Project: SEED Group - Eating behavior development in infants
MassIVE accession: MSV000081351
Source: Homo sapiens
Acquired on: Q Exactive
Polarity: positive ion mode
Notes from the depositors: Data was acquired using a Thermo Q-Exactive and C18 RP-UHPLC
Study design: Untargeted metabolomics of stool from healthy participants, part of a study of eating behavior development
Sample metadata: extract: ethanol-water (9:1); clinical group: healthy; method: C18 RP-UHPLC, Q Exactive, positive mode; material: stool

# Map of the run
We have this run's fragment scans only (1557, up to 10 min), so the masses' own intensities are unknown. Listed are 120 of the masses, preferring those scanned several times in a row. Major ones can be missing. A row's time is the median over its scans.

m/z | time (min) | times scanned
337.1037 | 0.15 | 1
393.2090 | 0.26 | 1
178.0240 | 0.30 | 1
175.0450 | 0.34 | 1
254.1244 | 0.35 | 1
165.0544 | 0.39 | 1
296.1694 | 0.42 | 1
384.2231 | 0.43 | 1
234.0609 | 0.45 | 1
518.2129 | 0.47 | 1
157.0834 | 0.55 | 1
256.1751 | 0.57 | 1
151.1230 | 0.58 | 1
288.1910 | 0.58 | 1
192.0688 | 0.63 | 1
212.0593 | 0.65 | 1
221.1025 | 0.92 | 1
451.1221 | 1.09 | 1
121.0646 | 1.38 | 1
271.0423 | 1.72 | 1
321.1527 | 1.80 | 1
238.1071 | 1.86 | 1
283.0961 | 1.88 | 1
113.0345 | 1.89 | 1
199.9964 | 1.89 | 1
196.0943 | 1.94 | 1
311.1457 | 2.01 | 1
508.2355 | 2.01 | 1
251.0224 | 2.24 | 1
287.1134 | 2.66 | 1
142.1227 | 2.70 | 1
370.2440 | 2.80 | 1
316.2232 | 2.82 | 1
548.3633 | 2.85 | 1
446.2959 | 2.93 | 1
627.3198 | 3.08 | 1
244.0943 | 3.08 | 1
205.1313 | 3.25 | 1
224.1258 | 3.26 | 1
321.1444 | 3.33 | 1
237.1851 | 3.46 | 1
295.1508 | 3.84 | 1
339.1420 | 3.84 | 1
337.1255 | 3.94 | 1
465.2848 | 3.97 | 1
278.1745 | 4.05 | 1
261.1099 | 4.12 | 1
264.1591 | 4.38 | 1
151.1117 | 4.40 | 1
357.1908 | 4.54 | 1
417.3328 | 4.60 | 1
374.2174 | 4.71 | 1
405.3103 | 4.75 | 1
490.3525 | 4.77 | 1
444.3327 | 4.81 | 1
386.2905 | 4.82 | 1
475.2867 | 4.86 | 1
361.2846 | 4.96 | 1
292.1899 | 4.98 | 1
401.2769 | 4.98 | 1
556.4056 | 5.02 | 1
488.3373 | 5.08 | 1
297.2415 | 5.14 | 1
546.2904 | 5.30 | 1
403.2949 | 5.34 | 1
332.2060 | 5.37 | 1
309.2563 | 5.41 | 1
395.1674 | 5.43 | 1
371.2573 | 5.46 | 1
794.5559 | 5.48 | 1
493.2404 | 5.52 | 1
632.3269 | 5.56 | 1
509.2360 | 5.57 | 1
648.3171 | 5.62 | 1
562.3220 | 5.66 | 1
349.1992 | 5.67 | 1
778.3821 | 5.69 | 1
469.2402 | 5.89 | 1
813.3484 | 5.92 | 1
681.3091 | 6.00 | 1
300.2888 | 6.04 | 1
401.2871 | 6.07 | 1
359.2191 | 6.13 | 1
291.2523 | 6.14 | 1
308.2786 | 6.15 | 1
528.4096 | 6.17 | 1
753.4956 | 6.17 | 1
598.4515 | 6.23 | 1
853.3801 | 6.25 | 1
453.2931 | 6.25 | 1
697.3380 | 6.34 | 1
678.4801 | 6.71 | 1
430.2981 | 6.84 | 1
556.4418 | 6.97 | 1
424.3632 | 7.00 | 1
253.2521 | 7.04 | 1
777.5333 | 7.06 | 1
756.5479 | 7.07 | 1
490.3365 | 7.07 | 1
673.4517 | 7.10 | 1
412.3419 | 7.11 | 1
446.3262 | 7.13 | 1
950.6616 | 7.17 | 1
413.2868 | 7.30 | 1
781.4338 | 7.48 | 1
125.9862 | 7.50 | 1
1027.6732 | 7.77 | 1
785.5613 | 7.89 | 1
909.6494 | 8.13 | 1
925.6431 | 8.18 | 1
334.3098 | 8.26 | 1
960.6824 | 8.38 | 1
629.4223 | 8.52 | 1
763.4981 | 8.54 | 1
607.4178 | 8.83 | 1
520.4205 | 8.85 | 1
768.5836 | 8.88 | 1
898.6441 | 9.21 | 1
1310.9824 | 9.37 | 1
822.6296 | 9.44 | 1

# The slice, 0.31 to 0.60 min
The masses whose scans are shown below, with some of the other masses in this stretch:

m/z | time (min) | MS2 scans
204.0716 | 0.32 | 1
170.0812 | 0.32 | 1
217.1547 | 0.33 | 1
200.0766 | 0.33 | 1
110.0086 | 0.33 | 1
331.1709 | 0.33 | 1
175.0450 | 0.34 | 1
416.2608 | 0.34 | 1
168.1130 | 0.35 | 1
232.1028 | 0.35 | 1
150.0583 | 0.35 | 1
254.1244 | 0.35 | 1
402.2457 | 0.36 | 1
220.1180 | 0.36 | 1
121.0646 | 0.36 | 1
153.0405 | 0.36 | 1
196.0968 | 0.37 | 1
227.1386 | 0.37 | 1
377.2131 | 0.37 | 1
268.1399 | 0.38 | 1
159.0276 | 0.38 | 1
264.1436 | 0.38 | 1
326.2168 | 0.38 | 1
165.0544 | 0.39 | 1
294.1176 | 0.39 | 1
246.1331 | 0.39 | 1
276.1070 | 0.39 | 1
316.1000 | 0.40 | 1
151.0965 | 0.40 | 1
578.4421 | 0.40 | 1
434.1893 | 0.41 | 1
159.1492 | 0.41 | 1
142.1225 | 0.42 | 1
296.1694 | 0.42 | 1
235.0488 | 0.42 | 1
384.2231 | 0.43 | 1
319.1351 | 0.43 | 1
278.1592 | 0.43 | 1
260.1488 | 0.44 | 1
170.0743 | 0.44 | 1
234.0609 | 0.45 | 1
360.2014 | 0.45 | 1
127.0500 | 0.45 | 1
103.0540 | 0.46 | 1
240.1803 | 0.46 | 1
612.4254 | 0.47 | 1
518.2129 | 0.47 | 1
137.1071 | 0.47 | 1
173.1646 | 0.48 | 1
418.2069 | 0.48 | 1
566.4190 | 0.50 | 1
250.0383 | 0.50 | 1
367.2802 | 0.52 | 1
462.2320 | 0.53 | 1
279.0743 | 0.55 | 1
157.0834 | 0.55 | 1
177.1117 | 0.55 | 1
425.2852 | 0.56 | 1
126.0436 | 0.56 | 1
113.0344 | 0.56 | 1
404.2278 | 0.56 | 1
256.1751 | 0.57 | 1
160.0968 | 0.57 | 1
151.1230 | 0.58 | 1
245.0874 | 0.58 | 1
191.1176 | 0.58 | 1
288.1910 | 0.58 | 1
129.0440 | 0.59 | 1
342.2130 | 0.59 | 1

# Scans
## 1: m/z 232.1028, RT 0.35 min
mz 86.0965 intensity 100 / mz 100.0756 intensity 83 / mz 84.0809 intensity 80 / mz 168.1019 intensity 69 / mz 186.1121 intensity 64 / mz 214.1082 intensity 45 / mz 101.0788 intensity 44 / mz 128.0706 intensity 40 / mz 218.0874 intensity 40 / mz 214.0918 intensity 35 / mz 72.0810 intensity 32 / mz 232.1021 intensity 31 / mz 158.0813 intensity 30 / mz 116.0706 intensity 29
Precursor loses H2O to 214.0918.

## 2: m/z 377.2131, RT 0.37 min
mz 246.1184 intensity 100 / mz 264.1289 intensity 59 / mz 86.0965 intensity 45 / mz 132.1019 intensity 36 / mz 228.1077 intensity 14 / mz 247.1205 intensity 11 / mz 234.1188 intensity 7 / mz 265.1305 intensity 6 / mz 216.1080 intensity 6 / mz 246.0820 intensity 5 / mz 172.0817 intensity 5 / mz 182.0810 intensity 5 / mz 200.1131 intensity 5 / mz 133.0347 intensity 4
Small ions: 132.1019 C6H14NO2+, 86.0965 C5H12N+. Commonly read as 86.0965 (leucine or isoleucine immonium), though other structures fit.

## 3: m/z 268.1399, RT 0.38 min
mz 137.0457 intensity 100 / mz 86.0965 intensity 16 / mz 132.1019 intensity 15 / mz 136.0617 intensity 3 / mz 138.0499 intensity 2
Ion C11H18N5O3+, likely [M+H]+ of C11H17N5O3; structure open. Class: Carboxylic acids and derivatives.
Peaks:
  86.0965 C5H12N+
  132.1019 C6H14NO2+
  137.0457 C5H5N4O+

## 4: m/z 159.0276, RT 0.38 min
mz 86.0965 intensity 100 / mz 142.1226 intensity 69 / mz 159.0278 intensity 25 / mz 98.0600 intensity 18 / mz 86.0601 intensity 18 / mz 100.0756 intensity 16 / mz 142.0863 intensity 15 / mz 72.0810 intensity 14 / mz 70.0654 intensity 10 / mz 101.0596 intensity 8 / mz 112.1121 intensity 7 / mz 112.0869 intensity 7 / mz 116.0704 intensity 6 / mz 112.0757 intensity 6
No confident match or formula.

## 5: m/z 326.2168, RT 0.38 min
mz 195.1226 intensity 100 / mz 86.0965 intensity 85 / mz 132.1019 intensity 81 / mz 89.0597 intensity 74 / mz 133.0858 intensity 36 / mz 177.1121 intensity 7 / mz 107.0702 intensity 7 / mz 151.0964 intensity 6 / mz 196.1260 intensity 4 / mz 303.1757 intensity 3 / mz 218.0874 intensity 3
Tentative composition C14H32NO7+. Another ion of the same compound would help confirm this.
Peaks:
  86.0965 C5H12N+
  89.0597 C4H9O2+
  107.0702 C4H11O3+
  132.1019 C6H14NO2+
  151.0964 C6H15O4+
  177.1121 C8H17O4+
  195.1226 C8H19O5+

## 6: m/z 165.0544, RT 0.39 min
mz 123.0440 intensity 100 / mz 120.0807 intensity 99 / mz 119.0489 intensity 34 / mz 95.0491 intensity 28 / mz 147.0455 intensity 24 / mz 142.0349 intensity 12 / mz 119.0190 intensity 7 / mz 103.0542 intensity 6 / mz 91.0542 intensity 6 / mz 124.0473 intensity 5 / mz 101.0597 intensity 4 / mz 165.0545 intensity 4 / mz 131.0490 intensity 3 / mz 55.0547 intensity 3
Precursor loses C2H2O to 123.0440, CH2O2 to 119.0489. Small ions: 123.0440 C7H7O2+, 103.0542 C8H7+, 95.0491 C6H7O+, 91.0542 C7H7+.

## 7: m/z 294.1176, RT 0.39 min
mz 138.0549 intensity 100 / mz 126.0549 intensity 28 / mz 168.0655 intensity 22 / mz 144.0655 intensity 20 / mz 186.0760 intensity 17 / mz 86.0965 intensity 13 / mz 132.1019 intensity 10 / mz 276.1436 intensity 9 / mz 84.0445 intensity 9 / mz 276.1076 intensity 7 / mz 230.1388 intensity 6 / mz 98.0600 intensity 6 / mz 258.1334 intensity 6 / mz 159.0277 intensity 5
C11H19NO8, seen as [M+H]+. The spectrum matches N-Acetylmuramic Acid, CC(=O)NC1C(O)OC(CO)C(O)C1OC(C)C(=O)O (MSI level 2). (Organooxygen compounds).
Peaks:
  84.0445 C4H6NO+
  98.0600 C5H8NO+
  126.0549 C6H8NO2+
  138.0549 C7H8NO2+
  144.0655 C6H10NO3+
  168.0655 C8H10NO3+
  186.0760 C8H12NO4+
  276.1076 C11H18NO7+ loss of H2O

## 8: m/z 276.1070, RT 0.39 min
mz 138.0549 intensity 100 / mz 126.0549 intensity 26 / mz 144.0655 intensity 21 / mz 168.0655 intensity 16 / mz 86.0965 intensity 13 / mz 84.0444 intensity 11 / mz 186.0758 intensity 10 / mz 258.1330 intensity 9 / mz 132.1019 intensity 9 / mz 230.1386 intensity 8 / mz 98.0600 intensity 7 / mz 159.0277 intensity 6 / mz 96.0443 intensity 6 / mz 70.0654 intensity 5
Comes out with scan 7, and the two masses fit one molecule, C11H19NO8, as [M+H]+ there and [M+H-H2O]+ here. Likely N-Acetylmuramic Acid, CC(=O)NC1C(O)OC(CO)C(O)C1OC(C)C(=O)O (C11H19NO8, [M+H-H2O]+). Class: Organooxygen compounds.
Possible structures (probability):
  N-Acetylmuramic Acid, CC(=O)NC1C(O)OC(CO)C(O)C1OC(C)C(=O)O as [M+H-H2O]+: 74%
  CC(O)=NC1C2OCC(O2)C(O)C1OC(C)C(=O)O as [M+H]+: 13%
  other: 13%
Peaks:
  70.0654 C4H8N+
  84.0444 C4H6NO+
  86.0965 C5H12N+
  96.0443 C5H6NO+
  98.0600 C5H8NO+
  126.0549 C6H8NO2+
  132.1019 C6H14NO2+
  138.0549 C7H8NO2+
  144.0655 C6H10NO3+
  168.0655 C8H10NO3+
  186.0758 C8H12NO4+ loss of C3H6O3

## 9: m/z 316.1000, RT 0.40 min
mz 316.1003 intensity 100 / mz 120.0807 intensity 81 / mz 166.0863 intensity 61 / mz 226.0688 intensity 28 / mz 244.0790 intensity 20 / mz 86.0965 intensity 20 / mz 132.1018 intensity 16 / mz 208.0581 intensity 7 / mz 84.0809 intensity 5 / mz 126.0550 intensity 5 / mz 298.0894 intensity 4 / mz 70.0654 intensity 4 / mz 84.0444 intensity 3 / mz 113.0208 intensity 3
Comes out with scan 7, and the two masses fit one molecule, C11H19NO8, as [M+H]+ there and [M+Na]+ here. [M+Na]+ of C11H19NO8; best candidate, uncertain: N-Acetylmuramic Acid, CC(=O)NC1C(O)OC(CO)C(O)C1OC(C)C(=O)O. Class: Organooxygen compounds. Another ion of the same compound would help confirm this.
Peaks:
  70.0654 C4H8N+
  84.0444 C4H6NO+
  84.0809 C5H10N+
  86.0965 C5H12N+
  113.0208 C3H6NaO3+
  120.0807 C8H10N+
  126.0550 C6H8NO2+
  132.1018 C6H14NO2+
  166.0863 C9H12NO2+
  208.0581 C8H11NNaO4+
  226.0688 C8H13NNaO5+ loss of C3H6O3
  244.0790 C8H15NNaO6+ loss of C3H4O2
  298.0894 C11H17NNaO7+ loss of H2O
  316.1003 C11H19NNaO8+ precursor

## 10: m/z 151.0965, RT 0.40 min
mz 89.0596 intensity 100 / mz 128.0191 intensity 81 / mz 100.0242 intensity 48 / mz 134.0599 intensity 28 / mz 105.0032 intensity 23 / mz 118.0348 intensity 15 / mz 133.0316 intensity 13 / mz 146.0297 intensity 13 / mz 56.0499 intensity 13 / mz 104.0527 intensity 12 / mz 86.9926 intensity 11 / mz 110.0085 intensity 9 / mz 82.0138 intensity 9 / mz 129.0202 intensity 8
Likely Triethylene glycol, OCCOCCOCCO (C6H14O4, [M+H]+). Some main peaks are unassigned, so the spectrum may be mixed.

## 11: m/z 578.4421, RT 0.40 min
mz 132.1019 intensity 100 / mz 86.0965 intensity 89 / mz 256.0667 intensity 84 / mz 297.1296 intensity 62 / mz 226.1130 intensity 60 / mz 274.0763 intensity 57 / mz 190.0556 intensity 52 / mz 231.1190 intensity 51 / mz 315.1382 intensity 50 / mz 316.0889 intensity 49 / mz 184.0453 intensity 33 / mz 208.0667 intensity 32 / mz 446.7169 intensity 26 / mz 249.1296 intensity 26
Small ions: 132.1019 C6H14NO2+, 86.0965 C5H12N+. Commonly read as 86.0965 (leucine or isoleucine immonium), though other structures fit.

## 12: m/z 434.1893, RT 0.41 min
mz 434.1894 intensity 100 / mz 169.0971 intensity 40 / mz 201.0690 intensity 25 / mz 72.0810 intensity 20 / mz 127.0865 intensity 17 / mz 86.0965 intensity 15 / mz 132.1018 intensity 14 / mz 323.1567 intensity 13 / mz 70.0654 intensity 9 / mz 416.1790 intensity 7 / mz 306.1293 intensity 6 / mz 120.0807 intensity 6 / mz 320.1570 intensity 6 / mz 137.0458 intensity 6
Ion C17H32N5O4S2+, likely [M+H]+ of C17H31N5O4S2; structure open. Class: Carboxylic acids and derivatives.
Peaks:
  70.0654 C4H8N+
  72.0810 C4H10N+
  86.0965 C5H12N+
  120.0807 C8H10N+
  127.0865 C6H11N2O+
  132.1018 C6H14NO2+
  169.0971 C8H13N2O2+
  306.1293 C12H24N3O2S2+
  320.1570 C12H26N5OS2+
  323.1567 C12H27N4O2S2+
  416.1790 C17H30N5O3S2+ loss of H2O
  434.1894 C17H32N5O4S2+ precursor

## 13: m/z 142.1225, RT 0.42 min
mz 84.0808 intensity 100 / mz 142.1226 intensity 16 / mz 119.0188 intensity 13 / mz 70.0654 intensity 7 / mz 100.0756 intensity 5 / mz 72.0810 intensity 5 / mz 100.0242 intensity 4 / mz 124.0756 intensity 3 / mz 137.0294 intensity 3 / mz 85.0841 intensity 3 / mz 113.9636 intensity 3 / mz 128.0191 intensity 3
Tentative composition C8H16NO+.
Peaks:
  70.0654 C4H8N+ loss of C4H8O
  72.0810 C4H10N+ loss of C4H6O
  84.0808 C5H10N+ loss of C3H6O
  100.0756 C5H10NO+ loss of C3H6
  142.1226 C8H16NO+ precursor

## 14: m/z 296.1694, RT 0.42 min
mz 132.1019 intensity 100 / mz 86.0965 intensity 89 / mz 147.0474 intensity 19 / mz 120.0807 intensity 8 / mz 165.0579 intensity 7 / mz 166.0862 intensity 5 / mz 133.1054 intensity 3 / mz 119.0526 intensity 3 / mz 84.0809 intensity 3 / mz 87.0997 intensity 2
Tentative composition C12H26NO7+. Another ion of the same compound would help confirm this.
Peaks:
  86.0965 C5H12N+
  120.0807 C8H10N+
  132.1019 C6H14NO2+
  166.0862 C9H12NO2+

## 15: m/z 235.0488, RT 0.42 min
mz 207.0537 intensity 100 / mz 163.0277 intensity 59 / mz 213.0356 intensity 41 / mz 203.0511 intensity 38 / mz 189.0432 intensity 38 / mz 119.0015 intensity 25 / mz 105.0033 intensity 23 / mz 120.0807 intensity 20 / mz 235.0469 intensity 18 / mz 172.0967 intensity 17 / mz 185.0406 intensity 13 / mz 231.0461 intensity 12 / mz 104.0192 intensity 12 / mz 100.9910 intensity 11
Likely metal adduct ion. This scan alone may not settle the call.

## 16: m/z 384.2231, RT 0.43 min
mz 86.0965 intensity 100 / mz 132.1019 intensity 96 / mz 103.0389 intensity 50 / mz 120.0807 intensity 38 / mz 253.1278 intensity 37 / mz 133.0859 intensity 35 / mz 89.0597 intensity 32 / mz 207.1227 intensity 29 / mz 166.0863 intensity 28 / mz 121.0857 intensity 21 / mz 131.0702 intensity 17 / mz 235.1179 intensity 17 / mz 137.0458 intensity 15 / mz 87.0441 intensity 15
Tentative composition C17H30N5O5+. This spectrum alone may not be enough to confirm it.
Peaks:
  86.0965 C5H12N+
  87.0441 C4H7O2+
  103.0389 C4H7O3+
  120.0807 C8H10N+
  121.0857 C5H13O3+
  131.0702 C6H11O3+
  132.1019 C6H14NO2+
  137.0458 C5H5N4O+
  166.0863 C9H12NO2+
  207.1227 C9H19O5+
  235.1179 C11H15N4O2+

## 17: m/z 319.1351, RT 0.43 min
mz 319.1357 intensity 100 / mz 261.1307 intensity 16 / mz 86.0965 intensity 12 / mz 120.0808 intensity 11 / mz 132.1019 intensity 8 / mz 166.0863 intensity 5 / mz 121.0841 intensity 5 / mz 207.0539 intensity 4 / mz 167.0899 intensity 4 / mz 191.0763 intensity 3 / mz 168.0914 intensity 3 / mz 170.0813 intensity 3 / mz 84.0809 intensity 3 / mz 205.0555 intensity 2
Small ions: 86.0965 C5H12N+, 84.0809 C5H10N+. Commonly read as 86.0965 (leucine or isoleucine immonium), 84.0809 (lysine or pipecolate immonium), though other structures fit.

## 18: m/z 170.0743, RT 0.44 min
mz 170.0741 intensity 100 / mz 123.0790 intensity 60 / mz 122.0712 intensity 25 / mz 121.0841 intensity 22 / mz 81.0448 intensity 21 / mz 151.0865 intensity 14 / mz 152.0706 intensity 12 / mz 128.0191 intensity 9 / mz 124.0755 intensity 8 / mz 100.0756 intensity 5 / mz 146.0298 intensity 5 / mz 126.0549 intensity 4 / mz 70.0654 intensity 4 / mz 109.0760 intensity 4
[M+H]+ of C7H11N3S; best candidate, uncertain: 2-methyl-5-(methylsulfanylmethyl)pyrimidin-4-amine, CSCc1cnc(C)nc1N.
Possible structures for C7H11N3S [M+H]+ (probability):
  2-methyl-5-(methylsulfanylmethyl)pyrimidin-4-amine, CSCc1cnc(C)nc1N: 69%
  other: 31%
Peaks:
  70.0654 C4H8N+
  81.0448 C4H5N2+ loss of C3H7NS
  109.0760 C6H9N2+ loss of CH3NS
  122.0712 C6H8N3+ loss of CH4S
  123.0790 C6H9N3+•
  170.0741 C7H12N3S+ precursor

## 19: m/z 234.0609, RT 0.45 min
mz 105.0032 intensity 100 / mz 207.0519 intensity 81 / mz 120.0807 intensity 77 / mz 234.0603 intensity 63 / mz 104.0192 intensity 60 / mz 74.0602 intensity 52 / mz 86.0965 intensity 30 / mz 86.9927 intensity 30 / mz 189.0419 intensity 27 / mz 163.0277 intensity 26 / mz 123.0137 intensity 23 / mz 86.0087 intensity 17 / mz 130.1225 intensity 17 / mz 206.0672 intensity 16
Precursor loses CO to 206.0672. Small ions: 74.0602 C3H8NO+.

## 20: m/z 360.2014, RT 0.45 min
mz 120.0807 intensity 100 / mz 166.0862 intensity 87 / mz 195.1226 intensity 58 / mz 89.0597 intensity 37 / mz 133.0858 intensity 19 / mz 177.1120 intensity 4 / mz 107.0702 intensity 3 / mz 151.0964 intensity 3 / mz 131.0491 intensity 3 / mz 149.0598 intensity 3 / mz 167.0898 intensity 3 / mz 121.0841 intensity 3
Candidate ion formulas, none certain: C17H30NO7+, score 0.89. Under C17H30NO7+: fragment formulas: 195.1226 C8H19O5+, 177.1120 C8H17O4+, 166.0862 C9H12NO2+, 89.0597 C4H9O2+.

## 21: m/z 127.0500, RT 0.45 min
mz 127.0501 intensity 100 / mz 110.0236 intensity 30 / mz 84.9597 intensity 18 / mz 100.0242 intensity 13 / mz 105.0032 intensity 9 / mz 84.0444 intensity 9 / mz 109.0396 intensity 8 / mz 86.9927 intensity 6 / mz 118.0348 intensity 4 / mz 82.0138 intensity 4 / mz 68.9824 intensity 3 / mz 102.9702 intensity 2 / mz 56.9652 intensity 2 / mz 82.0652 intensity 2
Likely Thymine, Cc1cnc(O)nc1O (C5H6N2O2, [M+H]+).

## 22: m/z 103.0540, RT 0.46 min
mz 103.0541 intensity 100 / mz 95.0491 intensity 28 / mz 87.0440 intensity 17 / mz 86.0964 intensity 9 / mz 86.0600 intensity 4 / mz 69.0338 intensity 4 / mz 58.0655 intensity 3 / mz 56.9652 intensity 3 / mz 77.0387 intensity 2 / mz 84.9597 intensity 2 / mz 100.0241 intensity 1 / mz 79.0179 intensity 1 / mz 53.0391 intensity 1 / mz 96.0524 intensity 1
Small ions: 77.0387 C6H5+.

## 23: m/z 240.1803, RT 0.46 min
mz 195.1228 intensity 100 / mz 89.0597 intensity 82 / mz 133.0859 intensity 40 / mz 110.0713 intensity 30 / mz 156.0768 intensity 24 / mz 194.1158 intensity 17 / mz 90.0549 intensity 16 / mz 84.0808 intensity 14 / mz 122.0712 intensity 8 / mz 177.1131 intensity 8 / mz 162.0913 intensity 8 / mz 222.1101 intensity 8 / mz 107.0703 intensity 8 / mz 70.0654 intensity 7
Ion C10H26NO5+, likely [M+NH4]+ of C10H22O5; structure open. Class: Organooxygen compounds. This scan alone may not settle the call.
Possible structures for C10H22O5 [M+NH4]+ (probability):
  3,6,9,12-Tetraoxatetradecan-1-ol, CCOCCOCCOCCOCCO: 39%
  other: 61%
Peaks:
  89.0597 C4H9O2+
  107.0703 C4H11O3+
  195.1228 C8H19O5+ loss of C2H7N

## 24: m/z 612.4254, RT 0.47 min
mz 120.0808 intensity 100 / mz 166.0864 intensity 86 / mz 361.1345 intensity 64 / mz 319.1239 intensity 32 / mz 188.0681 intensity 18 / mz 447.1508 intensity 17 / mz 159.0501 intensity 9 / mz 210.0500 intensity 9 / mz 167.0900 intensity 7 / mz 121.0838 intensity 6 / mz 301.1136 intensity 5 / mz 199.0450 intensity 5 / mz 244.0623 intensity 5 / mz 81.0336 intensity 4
Tentative composition C37H58NO6+.
Peaks:
  81.0336 C5H5O+
  120.0808 C8H10N+
  166.0864 C9H12NO2+

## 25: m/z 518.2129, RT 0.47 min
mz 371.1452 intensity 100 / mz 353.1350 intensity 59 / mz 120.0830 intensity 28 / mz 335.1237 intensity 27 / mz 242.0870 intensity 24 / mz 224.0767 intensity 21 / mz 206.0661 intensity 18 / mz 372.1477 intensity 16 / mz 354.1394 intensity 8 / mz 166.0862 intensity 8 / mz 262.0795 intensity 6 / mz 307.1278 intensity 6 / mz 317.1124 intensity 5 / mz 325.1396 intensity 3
Candidate ion formulas, none certain: C25H32N3O9+, score 0.15.

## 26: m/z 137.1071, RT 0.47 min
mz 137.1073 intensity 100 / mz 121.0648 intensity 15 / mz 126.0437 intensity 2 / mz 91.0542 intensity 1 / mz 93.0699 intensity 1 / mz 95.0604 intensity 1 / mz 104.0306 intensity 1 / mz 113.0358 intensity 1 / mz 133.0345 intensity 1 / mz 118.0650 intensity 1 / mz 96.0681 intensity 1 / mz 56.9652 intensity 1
Tentative composition C8H13N2+.

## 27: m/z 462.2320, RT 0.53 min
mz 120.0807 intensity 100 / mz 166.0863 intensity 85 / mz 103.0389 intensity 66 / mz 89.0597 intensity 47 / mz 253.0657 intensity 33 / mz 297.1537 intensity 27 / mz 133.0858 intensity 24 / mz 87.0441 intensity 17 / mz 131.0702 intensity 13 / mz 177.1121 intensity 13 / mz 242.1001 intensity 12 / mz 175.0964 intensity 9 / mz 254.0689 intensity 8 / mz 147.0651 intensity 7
[2M+NH4]+ of C11H14N2O3; probably Glycyl-phenylalanine, NCC(=O)NC(Cc1ccccc1)C(=O)O or a near isomer. Another ion of the same compound would help confirm this.
Peaks:
  87.0441 C4H7O2+
  103.0389 C4H7O3+
  120.0807 C8H10N+
  131.0702 C6H11O3+
  147.0651 C6H11O4+
  166.0863 C9H12NO2+
  175.0964 C8H15O4+
  242.1001 C9H14N4O4+•

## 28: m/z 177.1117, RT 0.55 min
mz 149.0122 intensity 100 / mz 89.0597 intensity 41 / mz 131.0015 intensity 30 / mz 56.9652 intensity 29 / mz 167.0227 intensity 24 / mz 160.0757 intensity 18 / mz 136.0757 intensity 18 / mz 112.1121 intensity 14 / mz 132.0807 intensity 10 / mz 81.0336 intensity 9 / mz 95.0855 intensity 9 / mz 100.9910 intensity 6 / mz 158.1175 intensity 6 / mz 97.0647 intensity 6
Ion C8H17O4+, likely [M+H]+ of C8H16O4; structure open. Some main peaks are unassigned, so the spectrum may be mixed.

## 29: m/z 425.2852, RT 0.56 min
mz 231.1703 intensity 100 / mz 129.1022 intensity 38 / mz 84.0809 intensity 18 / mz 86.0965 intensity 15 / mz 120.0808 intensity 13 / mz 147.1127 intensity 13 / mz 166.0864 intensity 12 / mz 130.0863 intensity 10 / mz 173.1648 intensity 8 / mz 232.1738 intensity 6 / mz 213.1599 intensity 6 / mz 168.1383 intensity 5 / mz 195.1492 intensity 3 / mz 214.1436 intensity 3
Small ions: 173.1648 C9H21N2O+, 147.1127 C6H15N2O2+, 130.0863 C6H12NO2+, 129.1022 C6H13N2O+, 120.0808 C8H10N+, 86.0965 C5H12N+, 84.0809 C5H10N+. Commonly read as 84.0809 (lysine or pipecolate immonium), though other structures fit. Candidate ion formulas, none certain: C19H41N2O8+, score 0.12.

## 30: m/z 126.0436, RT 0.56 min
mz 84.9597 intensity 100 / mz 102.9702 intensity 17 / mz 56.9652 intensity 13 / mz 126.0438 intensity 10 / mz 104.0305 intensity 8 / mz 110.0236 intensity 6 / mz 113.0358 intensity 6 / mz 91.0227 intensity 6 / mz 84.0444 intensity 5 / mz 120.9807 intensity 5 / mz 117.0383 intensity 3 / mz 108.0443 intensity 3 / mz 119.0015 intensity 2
Small ions: 110.0236 C5H4NO2+, 84.0444 C4H6NO+.

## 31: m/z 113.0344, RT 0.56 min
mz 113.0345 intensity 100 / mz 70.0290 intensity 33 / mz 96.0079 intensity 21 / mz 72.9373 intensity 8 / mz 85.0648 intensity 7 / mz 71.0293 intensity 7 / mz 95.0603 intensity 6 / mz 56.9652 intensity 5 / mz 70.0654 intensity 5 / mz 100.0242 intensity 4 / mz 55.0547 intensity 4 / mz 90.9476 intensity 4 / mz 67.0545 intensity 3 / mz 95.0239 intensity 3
Likely Uracil, O=c1cc[nH]c(=O)[nH]1 (C4H4N2O2, [M+H]+).

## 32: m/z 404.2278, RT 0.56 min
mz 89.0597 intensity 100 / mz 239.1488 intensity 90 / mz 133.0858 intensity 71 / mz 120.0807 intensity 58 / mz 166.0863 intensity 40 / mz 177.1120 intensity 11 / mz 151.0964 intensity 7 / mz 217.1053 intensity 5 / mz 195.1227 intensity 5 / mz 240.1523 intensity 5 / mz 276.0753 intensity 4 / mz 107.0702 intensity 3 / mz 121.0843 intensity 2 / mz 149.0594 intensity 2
Candidate ion formulas, none certain: C19H34NO8+, score 0.69. If right, neutral C19H30O8, [M+NH4]+. Under C19H34NO8+: assigned ions: 239.1488 C10H23O6+, 195.1227 C8H19O5+, 177.1120 C8H17O4+, 166.0863 C9H12NO2+, 151.0964 C6H15O4+, 89.0597 C4H9O2+.

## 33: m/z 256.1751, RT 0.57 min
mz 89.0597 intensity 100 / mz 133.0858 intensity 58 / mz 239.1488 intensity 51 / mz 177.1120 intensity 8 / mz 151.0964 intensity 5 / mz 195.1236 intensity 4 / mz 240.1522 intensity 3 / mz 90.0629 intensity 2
[M+NH4]+ of C10H22O6; probably pentaethylene glycol, OCCOCCOCCOCCOCCO or a near isomer. Class: Organooxygen compounds.
Possible structures for C10H22O6 [M+NH4]+ (probability):
  pentaethylene glycol, OCCOCCOCCOCCOCCO: 46%
  other: 54%
Peaks:
  89.0597 C4H9O2+
  151.0964 C6H15O4+
  177.1120 C8H17O4+
  239.1488 C10H23O6+ loss of NH3

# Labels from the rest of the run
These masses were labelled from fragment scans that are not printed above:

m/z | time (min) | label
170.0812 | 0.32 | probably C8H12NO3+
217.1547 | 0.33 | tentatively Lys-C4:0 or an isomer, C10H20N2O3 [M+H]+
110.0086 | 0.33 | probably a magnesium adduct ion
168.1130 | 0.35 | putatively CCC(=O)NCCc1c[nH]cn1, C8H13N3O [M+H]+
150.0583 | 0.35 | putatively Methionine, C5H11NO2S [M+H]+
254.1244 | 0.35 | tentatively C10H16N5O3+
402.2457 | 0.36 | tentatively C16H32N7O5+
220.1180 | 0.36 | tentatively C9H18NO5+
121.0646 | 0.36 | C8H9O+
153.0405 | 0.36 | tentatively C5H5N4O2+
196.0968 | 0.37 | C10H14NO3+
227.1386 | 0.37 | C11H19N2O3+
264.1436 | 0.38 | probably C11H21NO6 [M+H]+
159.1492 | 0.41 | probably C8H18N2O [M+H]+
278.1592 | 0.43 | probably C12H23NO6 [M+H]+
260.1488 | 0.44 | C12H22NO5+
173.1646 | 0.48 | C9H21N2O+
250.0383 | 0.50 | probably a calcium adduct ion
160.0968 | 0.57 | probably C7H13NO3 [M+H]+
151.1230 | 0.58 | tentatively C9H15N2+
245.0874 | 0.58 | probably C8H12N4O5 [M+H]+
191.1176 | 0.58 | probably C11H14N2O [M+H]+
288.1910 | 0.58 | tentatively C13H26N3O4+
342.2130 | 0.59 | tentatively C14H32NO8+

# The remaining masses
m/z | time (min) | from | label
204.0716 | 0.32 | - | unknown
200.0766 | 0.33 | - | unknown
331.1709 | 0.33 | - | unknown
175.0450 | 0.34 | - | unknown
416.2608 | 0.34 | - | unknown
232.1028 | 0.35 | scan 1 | unknown
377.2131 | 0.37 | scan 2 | unknown
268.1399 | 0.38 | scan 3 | probably C11H17N5O3 [M+H]+
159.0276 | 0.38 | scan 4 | unknown
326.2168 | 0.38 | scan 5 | tentatively C14H32NO7+
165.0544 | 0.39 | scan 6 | unknown
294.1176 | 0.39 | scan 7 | putatively N-Acetylmuramic Acid, C11H19NO8 [M+H]+
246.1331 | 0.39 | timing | probably [M+H-H2O]+ of the molecule that gives 264.1436 (C11H21NO6)
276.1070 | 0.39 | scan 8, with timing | probably [M+H-H2O]+ of the molecule that gives 294.1176 (putatively N-Acetylmuramic Acid)
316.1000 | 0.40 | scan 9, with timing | probably [M+Na]+ of the molecule that gives 294.1176 (putatively N-Acetylmuramic Acid)
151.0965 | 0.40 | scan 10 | likely Triethylene glycol, C6H14O4 [M+H]+ (the spectrum may be mixed), usually a lab contaminant
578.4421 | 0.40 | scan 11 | unknown
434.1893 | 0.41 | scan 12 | probably C17H31N5O4S2 [M+H]+
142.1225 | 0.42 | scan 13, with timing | probably [M+H-NH3]+ of the molecule that gives 159.1492 (C8H18N2O)
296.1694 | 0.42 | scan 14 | tentatively C12H26NO7+
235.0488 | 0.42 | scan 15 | probably a metal adduct ion
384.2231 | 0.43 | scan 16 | tentatively C17H30N5O5+
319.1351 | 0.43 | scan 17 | unknown
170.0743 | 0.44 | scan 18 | tentatively 2-methyl-5-(methylsulfanylmethyl)pyrimidin-4-amine, C7H11N3S [M+H]+
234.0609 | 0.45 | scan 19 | unknown
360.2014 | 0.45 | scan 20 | unknown
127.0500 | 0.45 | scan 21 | likely Thymine, C5H6N2O2 [M+H]+
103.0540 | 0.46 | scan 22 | unknown
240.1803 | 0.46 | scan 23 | probably C10H22O5 [M+NH4]+
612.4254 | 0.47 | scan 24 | tentatively C37H58NO6+
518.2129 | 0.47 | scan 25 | unknown
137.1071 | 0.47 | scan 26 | tentatively C8H13N2+
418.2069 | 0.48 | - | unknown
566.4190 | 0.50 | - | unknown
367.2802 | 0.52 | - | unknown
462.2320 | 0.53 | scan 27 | likely Glycyl-phenylalanine or an isomer, C11H14N2O3 [2M+NH4]+
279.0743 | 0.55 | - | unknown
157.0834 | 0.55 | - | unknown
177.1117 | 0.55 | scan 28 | probably C8H16O4 [M+H]+ (the spectrum may be mixed)
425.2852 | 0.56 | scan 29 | unknown
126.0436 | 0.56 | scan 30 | unknown
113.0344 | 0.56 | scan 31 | likely Uracil, C4H4N2O2 [M+H]+
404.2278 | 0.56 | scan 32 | unknown
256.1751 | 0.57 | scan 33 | likely pentaethylene glycol or an isomer, C10H22O6 [M+NH4]+, usually a lab contaminant
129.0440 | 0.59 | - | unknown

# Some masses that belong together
- At 0.38 min, 2 masses probably come from one molecule, C11H21NO6: 264.1436 [M+H]+ and 246.1331 [M+H-H2O]+.
- At 0.39 min, 3 masses probably come from one molecule, putatively N-Acetylmuramic Acid (C11H19NO8): 294.1176 [M+H]+, 316.1000 [M+Na]+ and 276.1070 [M+H-H2O]+.
- At 0.41 min, 2 masses probably come from one molecule, C8H18N2O: 159.1492 [M+H]+ and 142.1225 [M+H-NH3]+.